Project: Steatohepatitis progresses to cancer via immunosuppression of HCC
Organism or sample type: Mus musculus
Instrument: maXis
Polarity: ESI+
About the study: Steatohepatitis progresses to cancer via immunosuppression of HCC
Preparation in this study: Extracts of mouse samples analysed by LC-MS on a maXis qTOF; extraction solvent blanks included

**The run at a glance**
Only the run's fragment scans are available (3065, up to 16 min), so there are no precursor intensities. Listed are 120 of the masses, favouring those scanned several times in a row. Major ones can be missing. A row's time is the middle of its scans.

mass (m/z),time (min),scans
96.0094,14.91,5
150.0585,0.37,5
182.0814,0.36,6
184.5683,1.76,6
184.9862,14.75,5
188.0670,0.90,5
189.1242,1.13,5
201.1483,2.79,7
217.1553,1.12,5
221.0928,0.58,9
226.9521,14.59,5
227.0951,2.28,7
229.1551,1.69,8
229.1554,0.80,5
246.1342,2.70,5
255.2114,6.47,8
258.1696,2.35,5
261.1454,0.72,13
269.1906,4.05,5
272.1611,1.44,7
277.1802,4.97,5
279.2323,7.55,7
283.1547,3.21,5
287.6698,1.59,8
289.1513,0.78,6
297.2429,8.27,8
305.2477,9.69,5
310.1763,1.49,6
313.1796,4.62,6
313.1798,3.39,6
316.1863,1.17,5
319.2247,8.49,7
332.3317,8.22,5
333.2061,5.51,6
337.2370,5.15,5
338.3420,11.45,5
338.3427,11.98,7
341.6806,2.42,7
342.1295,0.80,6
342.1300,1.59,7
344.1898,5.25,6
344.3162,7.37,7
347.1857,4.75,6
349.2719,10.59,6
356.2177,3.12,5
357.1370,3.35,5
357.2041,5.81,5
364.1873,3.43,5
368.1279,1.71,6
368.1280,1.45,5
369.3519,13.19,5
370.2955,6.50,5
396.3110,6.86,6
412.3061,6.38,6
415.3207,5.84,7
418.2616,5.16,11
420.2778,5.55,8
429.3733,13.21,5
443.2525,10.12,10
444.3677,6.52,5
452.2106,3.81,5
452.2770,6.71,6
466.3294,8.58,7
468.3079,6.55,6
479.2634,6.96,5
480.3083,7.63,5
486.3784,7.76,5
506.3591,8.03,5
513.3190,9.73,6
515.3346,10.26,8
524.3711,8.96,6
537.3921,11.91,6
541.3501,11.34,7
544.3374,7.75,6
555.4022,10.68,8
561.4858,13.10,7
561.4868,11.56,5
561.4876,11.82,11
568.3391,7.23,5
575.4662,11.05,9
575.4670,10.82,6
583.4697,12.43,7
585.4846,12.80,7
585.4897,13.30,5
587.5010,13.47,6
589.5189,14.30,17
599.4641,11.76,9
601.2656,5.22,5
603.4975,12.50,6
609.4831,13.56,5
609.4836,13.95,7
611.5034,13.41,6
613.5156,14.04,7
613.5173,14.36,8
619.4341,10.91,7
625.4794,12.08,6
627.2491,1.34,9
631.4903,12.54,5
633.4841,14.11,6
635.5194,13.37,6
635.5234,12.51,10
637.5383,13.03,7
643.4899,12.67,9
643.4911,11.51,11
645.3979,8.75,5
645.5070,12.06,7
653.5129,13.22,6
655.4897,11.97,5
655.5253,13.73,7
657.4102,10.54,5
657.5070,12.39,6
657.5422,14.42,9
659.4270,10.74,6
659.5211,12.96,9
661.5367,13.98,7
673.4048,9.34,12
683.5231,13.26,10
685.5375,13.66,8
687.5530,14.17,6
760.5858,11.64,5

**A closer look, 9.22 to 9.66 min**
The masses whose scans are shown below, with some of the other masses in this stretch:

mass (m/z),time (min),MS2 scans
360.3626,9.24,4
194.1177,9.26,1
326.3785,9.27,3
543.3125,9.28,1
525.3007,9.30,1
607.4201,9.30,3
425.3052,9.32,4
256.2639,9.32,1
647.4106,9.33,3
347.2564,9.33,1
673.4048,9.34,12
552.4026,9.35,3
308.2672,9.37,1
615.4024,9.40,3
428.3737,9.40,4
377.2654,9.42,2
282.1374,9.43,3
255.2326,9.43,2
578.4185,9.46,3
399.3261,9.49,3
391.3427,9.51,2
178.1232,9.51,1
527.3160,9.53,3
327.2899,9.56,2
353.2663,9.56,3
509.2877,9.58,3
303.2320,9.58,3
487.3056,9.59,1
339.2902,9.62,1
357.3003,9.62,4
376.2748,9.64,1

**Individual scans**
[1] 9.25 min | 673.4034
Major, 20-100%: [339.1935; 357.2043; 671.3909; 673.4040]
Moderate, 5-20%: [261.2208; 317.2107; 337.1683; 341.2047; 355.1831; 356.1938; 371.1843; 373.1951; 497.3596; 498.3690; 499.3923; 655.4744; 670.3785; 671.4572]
Candidate ion formulas, none certain: C37H57N2O9+, score 0.08. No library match.

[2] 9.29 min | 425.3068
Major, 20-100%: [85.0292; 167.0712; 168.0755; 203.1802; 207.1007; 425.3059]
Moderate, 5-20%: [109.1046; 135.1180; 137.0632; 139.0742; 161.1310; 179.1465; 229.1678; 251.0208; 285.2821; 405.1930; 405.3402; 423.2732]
Tentative composition C28H41O3+. A better scan would help confirm this.

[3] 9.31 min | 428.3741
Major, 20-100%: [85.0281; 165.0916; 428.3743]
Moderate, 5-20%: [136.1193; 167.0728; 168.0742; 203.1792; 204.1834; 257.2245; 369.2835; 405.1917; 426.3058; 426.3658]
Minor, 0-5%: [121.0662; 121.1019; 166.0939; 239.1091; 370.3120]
Tentative composition C25H50NO4+.

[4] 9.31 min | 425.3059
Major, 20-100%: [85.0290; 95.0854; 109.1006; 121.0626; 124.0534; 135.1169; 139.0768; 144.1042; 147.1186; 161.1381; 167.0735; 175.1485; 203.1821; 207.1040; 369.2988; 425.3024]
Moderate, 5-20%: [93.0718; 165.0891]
Tentative composition C28H41O3+. A better scan would help confirm this. Much of the strong signal is not assigned to this ion.

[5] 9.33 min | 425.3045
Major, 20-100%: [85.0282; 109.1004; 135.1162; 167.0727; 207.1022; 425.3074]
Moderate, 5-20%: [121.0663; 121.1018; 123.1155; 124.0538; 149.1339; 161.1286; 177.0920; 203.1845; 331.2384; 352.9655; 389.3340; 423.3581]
Tentative composition C28H41O3+.

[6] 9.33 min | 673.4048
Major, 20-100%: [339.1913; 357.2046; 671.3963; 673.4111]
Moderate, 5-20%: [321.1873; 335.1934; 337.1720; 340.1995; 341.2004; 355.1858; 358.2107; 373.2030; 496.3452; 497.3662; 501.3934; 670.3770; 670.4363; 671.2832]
Formula: undetermined. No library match.

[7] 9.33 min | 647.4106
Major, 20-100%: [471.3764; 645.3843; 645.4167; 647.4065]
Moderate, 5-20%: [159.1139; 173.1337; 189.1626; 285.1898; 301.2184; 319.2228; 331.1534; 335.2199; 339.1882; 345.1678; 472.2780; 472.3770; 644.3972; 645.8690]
Mass differences fit C6H8O6 to 471.3764. Formula: undetermined. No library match.

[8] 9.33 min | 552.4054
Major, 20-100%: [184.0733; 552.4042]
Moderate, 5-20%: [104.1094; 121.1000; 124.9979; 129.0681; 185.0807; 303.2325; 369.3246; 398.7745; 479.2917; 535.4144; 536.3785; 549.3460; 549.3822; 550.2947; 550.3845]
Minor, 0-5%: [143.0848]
Tentatively the lipid LPC 20:0 (C28H58NO7P, [M+H]+). A better scan would help confirm this.

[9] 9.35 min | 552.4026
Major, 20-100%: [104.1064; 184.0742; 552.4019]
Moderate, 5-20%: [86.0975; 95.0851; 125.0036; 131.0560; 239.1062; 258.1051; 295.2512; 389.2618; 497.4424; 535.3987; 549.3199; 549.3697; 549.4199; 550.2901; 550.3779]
lysophosphatidylcholine; LPC 20:0; C28H58NO7P; [M+H]+.

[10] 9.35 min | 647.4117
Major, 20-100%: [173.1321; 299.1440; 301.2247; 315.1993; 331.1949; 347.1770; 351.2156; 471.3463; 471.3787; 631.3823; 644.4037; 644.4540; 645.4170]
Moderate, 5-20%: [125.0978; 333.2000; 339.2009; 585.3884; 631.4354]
Mass differences fit C6H8O6 to 471.3787. By mass alone: 173.1321 C13H17+. Formula: undetermined. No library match.

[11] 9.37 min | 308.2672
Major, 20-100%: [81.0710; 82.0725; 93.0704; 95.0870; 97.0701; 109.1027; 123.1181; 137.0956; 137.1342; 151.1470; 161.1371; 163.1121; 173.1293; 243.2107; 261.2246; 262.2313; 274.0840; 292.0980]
By mass alone: 93.0704 C7H9+. Formula: undetermined. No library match.

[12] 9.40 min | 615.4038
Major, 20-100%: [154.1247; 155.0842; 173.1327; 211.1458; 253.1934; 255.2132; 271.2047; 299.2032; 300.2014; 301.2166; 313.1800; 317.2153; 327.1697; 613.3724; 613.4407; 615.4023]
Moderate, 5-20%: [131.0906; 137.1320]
By mass alone: 173.1327 C13H17+, 137.1320 C10H17+. Formula: undetermined. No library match.

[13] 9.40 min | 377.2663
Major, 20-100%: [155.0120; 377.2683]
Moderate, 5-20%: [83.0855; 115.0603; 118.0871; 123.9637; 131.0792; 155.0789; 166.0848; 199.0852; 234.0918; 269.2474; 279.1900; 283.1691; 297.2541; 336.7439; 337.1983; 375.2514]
The ion is C21H38NaO4+. This ion alone may not settle the call.

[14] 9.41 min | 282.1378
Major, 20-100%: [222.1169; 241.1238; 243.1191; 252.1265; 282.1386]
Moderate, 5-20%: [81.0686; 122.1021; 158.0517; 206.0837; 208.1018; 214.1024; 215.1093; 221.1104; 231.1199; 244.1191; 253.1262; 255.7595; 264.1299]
Mass differences fit CH2O to 252.1265, C2H4O2 to 222.1169. Formula: undetermined. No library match.

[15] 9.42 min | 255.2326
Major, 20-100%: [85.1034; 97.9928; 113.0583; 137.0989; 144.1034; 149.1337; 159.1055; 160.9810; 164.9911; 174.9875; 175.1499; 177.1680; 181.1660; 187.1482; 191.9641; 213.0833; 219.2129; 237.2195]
Mass differences fit 2 H2O to 219.2129. Tentative composition C16H31O2+. A better scan would help confirm this. Much of the strong signal is not assigned to this ion.

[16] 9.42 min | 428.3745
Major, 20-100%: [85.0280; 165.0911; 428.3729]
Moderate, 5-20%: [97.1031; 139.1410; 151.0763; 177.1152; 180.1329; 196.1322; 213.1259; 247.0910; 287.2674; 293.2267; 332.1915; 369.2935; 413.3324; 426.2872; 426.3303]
Tentative composition C25H50NO4+.

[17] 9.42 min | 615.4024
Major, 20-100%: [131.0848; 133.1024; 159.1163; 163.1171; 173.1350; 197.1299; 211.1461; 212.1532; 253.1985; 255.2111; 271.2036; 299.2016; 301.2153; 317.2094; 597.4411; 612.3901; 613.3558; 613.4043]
By mass alone: 159.1163 C12H15+, 131.0848 C10H11+. Formula: undetermined. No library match.

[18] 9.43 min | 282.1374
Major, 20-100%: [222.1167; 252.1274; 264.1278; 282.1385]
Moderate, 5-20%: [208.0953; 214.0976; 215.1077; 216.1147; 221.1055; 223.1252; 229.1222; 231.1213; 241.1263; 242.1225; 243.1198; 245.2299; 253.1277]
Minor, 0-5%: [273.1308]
Mass differences fit H2O to 264.1278, CH2O to 252.1274, C2H4O2 to 222.1167. Formula: undetermined. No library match.

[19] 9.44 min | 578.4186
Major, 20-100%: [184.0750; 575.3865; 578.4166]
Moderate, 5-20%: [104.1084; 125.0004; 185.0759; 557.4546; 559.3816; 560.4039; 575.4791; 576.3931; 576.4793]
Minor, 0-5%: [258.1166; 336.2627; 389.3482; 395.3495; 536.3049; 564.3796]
LPC 22:1, C30H60NO7P, [M+H]+; lysophosphatidylcholine by its class-specific fragments.

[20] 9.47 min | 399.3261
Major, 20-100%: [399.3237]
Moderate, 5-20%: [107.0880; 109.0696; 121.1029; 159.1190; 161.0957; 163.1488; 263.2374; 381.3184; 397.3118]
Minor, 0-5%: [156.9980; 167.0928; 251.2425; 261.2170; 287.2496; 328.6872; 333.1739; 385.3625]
By mass alone: 163.1488 C12H19+. Formula: undetermined. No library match.

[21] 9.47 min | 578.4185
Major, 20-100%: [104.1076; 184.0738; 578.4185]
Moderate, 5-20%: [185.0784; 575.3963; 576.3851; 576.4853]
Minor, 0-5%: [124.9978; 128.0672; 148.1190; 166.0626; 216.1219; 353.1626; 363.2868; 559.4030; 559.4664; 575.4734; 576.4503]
Fragments are those of a lysophosphatidylcholine. Mass fits LPC 22:1, C30H60NO7P, as [M+H]+. The chain is known only by its carbons and double bonds.

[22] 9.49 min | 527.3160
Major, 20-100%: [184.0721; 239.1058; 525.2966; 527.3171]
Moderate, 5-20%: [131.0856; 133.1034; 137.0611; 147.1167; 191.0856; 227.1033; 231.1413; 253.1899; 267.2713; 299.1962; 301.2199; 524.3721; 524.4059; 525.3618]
By mass alone: 147.1167 C11H15+, 131.0856 C10H11+. Formula: undetermined. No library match.

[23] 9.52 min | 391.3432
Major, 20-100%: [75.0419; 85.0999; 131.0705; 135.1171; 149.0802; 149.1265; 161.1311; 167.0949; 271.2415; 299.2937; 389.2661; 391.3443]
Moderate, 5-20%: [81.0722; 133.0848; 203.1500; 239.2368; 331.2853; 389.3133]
By mass alone: 135.1171 C10H15+, 131.0705 C6H11O3+. Formula: undetermined. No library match.

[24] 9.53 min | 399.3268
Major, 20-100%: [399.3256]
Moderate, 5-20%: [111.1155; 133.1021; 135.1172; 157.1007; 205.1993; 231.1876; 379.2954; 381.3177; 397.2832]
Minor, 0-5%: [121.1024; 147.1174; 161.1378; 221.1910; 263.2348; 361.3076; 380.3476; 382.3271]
Mass differences fit H2O to 381.3177. Tentative composition C27H43O2+.

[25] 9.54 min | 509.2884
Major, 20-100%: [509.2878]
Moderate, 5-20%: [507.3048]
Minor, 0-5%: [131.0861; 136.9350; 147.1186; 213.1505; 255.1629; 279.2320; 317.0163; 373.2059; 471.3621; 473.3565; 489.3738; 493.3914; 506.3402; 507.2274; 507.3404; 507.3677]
Tentative composition C29H42NaO6+. A better scan would help confirm this.

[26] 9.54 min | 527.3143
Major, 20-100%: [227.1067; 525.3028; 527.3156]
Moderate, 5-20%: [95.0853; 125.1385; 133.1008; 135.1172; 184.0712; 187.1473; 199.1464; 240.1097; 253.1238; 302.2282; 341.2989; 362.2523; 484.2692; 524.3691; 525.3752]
By mass alone: 135.1172 C10H15+, 133.1008 C10H13+, 95.0853 C7H11+. Formula: undetermined. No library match.

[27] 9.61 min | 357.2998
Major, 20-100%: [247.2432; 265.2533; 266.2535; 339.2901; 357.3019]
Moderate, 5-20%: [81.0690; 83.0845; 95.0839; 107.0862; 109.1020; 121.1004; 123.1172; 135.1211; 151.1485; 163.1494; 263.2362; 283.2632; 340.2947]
C21H40O4, [M+H]+: MG 18:1 or an isomer (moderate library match). The chain is known only by its carbons and double bonds.

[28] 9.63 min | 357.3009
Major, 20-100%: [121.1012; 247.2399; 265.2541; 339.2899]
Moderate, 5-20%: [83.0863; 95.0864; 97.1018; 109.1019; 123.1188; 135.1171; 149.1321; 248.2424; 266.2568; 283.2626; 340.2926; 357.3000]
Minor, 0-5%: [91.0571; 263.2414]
C21H40O4, [M+H]+: MG 18:1 or an isomer (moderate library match).

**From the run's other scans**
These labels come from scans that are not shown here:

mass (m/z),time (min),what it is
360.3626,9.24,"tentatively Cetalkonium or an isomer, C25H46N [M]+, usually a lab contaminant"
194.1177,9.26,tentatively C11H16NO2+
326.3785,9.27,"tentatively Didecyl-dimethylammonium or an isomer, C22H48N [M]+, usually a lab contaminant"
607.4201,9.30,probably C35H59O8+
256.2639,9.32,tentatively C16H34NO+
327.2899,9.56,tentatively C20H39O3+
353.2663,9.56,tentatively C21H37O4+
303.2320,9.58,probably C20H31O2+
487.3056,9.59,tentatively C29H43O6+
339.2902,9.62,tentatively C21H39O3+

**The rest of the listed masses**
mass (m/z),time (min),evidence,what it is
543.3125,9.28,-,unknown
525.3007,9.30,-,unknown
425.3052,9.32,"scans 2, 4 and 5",tentatively C28H41O3+
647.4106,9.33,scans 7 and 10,unknown
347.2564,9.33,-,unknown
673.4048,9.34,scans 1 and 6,unknown
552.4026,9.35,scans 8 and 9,"LPC 20:0, C28H58NO7P [M+H]+"
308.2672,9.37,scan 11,unknown
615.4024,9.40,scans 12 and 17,unknown
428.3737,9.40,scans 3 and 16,tentatively C25H50NO4+
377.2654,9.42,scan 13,probably C21H38NaO4+
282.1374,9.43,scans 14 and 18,unknown
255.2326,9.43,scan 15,tentatively C16H31O2+ (the spectrum may be mixed)
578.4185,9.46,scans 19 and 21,"LPC 22:1, C30H60NO7P [M+H]+"
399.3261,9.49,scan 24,tentatively C27H43O2+
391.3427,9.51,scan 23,unknown
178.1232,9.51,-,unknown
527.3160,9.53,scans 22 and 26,unknown
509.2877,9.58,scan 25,tentatively C29H42NaO6+
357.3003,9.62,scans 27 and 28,"tentatively MG 18:1 or an isomer, C21H40O4 [M+H]+"
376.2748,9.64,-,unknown